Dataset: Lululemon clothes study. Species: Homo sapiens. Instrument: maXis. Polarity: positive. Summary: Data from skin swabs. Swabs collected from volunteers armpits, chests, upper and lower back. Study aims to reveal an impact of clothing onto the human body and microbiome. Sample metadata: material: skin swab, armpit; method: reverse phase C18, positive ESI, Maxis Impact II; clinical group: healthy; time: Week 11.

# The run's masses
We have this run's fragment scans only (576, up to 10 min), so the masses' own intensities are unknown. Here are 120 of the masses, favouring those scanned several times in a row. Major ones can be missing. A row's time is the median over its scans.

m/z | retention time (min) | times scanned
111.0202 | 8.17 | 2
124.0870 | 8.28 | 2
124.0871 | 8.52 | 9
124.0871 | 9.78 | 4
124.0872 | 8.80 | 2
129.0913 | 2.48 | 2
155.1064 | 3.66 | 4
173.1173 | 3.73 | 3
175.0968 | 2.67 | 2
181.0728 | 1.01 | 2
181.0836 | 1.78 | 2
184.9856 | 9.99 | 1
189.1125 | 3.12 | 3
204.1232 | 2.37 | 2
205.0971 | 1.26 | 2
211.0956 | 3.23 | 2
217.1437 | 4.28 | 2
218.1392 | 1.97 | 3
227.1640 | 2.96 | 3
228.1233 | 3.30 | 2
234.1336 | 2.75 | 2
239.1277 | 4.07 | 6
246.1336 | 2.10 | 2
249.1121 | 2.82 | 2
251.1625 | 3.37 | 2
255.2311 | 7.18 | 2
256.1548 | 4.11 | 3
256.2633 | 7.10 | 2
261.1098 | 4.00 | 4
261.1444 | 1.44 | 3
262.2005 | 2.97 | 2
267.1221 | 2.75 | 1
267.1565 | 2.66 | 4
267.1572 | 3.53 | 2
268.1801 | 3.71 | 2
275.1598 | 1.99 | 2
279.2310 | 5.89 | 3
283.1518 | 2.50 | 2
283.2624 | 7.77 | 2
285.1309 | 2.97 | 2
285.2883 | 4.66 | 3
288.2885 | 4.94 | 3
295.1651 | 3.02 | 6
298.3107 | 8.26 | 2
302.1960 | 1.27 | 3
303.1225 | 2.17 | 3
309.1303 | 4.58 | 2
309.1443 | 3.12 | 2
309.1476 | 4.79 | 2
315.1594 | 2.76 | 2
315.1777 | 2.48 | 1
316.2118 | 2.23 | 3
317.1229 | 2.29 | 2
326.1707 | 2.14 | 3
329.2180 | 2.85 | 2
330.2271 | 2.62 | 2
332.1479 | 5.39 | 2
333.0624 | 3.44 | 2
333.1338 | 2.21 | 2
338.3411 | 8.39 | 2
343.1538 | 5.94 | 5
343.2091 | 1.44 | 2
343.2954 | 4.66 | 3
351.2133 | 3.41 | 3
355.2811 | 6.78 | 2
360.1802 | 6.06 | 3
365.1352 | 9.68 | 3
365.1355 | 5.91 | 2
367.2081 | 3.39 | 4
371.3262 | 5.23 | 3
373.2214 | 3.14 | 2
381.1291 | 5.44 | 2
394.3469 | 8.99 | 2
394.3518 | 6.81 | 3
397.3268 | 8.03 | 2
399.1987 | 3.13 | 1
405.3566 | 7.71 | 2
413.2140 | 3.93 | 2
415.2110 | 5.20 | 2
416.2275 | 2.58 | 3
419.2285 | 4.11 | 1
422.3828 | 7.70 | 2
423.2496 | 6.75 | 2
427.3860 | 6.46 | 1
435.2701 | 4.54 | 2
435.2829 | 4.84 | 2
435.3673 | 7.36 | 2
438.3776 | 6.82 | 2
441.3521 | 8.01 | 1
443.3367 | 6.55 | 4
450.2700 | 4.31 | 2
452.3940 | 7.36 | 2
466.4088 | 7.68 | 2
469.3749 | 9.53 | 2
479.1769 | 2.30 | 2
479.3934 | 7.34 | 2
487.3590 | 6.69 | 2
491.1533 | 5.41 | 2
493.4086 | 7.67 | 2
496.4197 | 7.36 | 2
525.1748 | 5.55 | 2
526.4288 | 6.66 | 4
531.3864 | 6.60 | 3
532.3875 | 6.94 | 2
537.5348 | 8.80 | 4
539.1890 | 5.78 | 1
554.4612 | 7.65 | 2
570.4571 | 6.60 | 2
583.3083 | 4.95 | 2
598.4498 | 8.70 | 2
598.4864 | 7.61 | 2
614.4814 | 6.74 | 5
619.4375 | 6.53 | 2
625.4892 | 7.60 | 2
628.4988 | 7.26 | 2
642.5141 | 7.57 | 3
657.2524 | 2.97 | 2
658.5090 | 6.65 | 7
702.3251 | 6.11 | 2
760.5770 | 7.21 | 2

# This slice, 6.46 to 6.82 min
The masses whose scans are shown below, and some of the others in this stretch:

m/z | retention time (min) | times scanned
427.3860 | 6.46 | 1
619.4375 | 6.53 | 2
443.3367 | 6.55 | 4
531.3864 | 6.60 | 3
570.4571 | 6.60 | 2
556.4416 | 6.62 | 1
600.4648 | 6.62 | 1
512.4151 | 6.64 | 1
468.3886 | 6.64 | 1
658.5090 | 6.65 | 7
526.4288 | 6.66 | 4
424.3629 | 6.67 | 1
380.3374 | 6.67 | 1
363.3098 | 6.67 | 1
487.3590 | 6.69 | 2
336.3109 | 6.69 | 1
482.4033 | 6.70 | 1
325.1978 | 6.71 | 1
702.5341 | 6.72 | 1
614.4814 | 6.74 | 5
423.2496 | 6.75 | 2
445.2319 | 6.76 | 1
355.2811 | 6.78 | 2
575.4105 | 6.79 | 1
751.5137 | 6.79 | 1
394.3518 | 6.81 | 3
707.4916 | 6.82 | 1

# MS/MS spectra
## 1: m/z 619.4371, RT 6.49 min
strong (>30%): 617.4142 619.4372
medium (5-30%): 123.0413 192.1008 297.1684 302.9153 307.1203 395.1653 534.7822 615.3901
Tentative composition C31H64NaO10+. Another ion of the same compound would help confirm this. Much of the strong signal is not assigned to this ion.

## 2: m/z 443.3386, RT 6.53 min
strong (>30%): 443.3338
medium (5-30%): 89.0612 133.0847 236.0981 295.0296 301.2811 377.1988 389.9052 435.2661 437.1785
Tentative composition C23H48NaO6+. Another ion of the same compound would help confirm this. Much of the strong signal is not assigned to this ion.

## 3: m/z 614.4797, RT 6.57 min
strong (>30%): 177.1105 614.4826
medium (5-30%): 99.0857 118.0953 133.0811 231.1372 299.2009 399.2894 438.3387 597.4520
The ion is C31H68NO10+. A better scan would help confirm this.

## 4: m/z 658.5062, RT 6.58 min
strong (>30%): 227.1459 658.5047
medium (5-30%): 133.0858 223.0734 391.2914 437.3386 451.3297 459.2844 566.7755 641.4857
Tentative composition C33H72NO11+. A better scan would help confirm this.

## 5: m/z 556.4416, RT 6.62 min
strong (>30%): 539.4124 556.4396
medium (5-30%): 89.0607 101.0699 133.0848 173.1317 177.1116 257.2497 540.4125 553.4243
Tentative composition C28H62NO9+.

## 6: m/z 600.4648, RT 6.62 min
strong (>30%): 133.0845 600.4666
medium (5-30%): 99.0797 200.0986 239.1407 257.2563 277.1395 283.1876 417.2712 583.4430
Tentative composition C30H66NO10+.

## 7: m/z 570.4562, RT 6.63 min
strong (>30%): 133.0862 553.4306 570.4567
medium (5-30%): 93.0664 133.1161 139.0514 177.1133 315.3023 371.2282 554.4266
The ion is C29H64NO9+. A better scan would help confirm this.

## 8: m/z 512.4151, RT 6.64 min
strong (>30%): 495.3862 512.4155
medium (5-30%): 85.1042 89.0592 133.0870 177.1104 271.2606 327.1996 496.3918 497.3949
Tentative composition C26H58NO8+. A better scan would help confirm this.
Candidates for C26H54O8 [M+NH4]+, with the chance of each: Dodecylheptaglycol, CCCCCCCCCCCCOCCOCCOCCOCCOCCOCCOCCO: 41%; CCCCCCOCCOCCOCCOCCOCCOCCOCCOCCCCCC: 3%; CCCCCCCOCCOCCOCCOCCOCCOCCOCCOCCCCC: 3%; CCCCCCCCCCCCC(O)COCCOCCOCCOCCOCCOCCO: 3%; other: 50%
Peak formulas, by exact mass: 512.4155 C26H58NO8+ precursor; 495.3862 C26H55O8+ (NH3 lost); 327.1996 C14H31O8+ (C12H27N lost); 271.2606 C17H35O2+; 177.1104 C8H17O4+; 133.0870 C6H13O3+; 89.0592 C4H9O2+

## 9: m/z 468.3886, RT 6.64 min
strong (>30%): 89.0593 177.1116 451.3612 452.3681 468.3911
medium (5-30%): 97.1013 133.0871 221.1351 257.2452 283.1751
Tentative composition C24H54NO7+.
Candidates for C24H50O7 [M+NH4]+, with the chance of each: Hexaethylene glycol monododecyl ether, CCCCCCCCCCCCOCCOCCOCCOCCOCCOCCO: 46%; other: 54%
Peak formulas, by exact mass: 468.3911 C24H54NO7+ precursor; 451.3612 C24H51O7+ (NH3 lost); 283.1751 C12H27O7+ (C12H27N lost); 257.2452 C16H33O2+; 97.1013 C7H13+

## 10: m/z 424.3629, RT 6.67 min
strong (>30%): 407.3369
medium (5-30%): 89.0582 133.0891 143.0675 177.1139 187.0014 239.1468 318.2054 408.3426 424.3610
Tentative composition C22H50NO6+.
Peak formulas, by exact mass: 424.3610 C22H50NO6+ precursor; 407.3369 C22H47O6+ (NH3 lost); 239.1468 C10H23O6+ (C12H27N lost)

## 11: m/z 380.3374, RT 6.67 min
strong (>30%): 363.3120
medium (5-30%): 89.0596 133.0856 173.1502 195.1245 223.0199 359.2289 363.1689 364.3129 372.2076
Likely 3,6,9,12-Tetraoxatetracosan-1-ol, CCCCCCCCCCCCOCCOCCOCCOCCO or a close isomer (C20H42O5, [M+NH4]+).
Peak formulas, by exact mass: 363.3120 C20H43O5+ (NH3 lost); 195.1245 C8H19O5+ (C12H27N lost)

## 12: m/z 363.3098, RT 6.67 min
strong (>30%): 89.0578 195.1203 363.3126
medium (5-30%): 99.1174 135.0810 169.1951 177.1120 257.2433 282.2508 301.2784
Appears at about the same time as scan 11, and the two masses fit one molecule, C20H42O5, as [M+NH4]+ there and [M+H]+ here. That would make the ion C20H43O5+.

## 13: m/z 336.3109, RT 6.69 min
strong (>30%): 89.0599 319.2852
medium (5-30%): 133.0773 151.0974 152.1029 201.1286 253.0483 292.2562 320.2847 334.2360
Tentative composition C18H42NO4+. Another ion of the same compound would help confirm this.
Peak formulas, by exact mass: 319.2852 C18H39O4+ (NH3 lost); 151.0974 C6H15O4+ (C12H27N lost)

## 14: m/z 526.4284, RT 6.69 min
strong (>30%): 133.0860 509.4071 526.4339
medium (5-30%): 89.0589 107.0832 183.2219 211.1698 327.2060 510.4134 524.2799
Tentative composition C27H60NO8+. A better scan would help confirm this.

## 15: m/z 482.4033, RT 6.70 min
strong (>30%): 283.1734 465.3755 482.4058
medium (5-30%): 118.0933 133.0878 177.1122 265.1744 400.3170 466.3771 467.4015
Tentative composition C25H56NO7+. A better scan would help confirm this. Much of the strong signal is not assigned to this ion.

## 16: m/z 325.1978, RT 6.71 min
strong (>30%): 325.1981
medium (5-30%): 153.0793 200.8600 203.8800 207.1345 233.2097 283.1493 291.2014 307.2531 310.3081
The ion is C16H30NaO5+. Another ion of the same compound would help confirm this.

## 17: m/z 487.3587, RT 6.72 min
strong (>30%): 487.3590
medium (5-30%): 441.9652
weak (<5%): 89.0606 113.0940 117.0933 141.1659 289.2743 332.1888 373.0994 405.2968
The ion is C25H52NaO7+. Another ion of the same compound would help confirm this.

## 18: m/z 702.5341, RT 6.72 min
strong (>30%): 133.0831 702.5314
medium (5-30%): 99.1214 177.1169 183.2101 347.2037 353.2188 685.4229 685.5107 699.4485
Tentative composition C35H76NO12+. A better scan would help confirm this.

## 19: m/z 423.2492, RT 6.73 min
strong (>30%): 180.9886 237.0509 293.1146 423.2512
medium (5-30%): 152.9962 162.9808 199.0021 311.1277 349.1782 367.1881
Likely dibutyl 2-dibutoxyphosphorylbutanedioate, CCCCOC(=O)CC(C(=O)OCCCC)P(=O)(OCCCC)OCCCC (C20H39O7P, [M+H]+).
Candidates for C20H39O7P [M+H]+, with the chance of each: dibutyl 2-dibutoxyphosphorylbutanedioate, CCCCOC(=O)CC(C(=O)OCCCC)P(=O)(OCCCC)OCCCC: 74%; other: 26%
Peak formulas, by exact mass: 423.2512 C20H40O7P+ precursor; 367.1881 C16H32O7P+ (C4H8 lost); 349.1782 C16H30O6P+ (C4H10O lost); 311.1277 C12H24O7P+ (C8H16 lost); 293.1146 C12H22O6P+ (C8H18O lost); 237.0509 C8H14O6P+ (C12H26O lost); 180.9886 C4H6O6P+; 162.9808 C4H4O5P+; 152.9962 C3H6O5P+

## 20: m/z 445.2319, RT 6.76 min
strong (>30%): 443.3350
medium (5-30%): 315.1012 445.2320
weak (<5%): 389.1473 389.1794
Appears at about the same time as scan 19, and the two masses fit one molecule, C20H39O7P, as [M+H]+ there and [M+Na]+ here. The ion is then C20H39NaO7P+.

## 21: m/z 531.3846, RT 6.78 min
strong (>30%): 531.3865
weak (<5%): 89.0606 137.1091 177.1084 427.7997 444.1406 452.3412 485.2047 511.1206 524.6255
Tentative composition C27H56NaO8+. Another ion of the same compound would help confirm this.

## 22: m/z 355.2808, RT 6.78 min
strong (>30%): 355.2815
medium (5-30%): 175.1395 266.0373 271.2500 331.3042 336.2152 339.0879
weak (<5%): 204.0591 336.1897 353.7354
Tentative composition C21H39O4+. A better scan would help confirm this.

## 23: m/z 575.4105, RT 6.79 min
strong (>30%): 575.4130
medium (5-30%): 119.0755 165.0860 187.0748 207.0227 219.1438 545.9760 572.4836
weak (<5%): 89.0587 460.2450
The ion is C29H60NaO9+. Another ion of the same compound would help confirm this.

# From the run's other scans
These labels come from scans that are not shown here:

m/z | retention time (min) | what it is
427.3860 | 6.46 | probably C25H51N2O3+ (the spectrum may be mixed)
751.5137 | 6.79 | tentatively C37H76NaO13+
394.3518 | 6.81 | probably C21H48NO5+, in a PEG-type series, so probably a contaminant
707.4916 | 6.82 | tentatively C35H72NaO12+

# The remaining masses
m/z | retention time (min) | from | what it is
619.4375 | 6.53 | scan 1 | tentatively C31H64NaO10+ (the spectrum may be mixed)
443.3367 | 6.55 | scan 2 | tentatively C23H48NaO6+ (the spectrum may be mixed)
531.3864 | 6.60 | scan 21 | tentatively C27H56NaO8+
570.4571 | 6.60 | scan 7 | probably C29H64NO9+, in a PEG-type series, so probably a contaminant
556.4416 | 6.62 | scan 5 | tentatively C28H62NO9+, in a PEG-type series, so probably a contaminant
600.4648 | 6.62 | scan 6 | tentatively C30H66NO10+, in a PEG-type series, so probably a contaminant
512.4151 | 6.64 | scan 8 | tentatively C26H58NO8+, in a PEG-type series, so probably a contaminant
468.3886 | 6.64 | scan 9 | tentatively C24H54NO7+, in a PEG-type series, so probably a contaminant
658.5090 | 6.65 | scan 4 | tentatively C33H72NO11+, in a PEG-type series, so probably a contaminant
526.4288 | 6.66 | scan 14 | tentatively C27H60NO8+, in a PEG-type series, so probably a contaminant
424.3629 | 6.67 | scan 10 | tentatively C22H50NO6+, in a PEG-type series, so probably a contaminant
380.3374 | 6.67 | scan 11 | likely 3,6,9,12-Tetraoxatetracosan-1-ol or an isomer, C20H42O5 [M+NH4]+, usually a lab contaminant
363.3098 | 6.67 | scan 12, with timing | probably [M+H]+ of the molecule that gives 380.3374 (likely 3,6,9,12-Tetraoxatetracosan-1-ol or an isomer), usually a lab contaminant
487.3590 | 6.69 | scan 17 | probably C25H52NaO7+
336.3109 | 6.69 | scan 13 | tentatively C18H42NO4+, in a PEG-type series, so probably a contaminant
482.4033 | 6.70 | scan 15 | tentatively C25H56NO7+ (the spectrum may be mixed), in a PEG-type series, so probably a contaminant
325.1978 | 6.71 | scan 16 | probably C16H30NaO5+
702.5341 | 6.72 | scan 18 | tentatively C35H76NO12+, in a PEG-type series, so probably a contaminant
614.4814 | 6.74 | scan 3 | probably C31H68NO10+, in a PEG-type series, so probably a contaminant
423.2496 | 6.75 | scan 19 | likely dibutyl 2-dibutoxyphosphorylbutanedioate, C20H39O7P [M+H]+, usually a lab contaminant
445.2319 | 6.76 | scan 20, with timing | probably [M+Na]+ of the molecule that gives 423.2496 (likely dibutyl 2-dibutoxyphosphorylbutanedioate), usually a lab contaminant
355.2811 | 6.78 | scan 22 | tentatively C21H39O4+
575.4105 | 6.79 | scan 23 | probably C29H60NaO9+

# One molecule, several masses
- At 6.67 min, 2 masses probably come from one molecule, likely 3,6,9,12-Tetraoxatetracosan-1-ol or an isomer (C20H42O5), usually a lab contaminant: 380.3374 [M+NH4]+ and 363.3098 [M+H]+.
- At 6.75 min, 2 masses probably come from one molecule, likely dibutyl 2-dibutoxyphosphorylbutanedioate (C20H39O7P), usually a lab contaminant: 423.2496 [M+H]+ and 445.2319 [M+Na]+.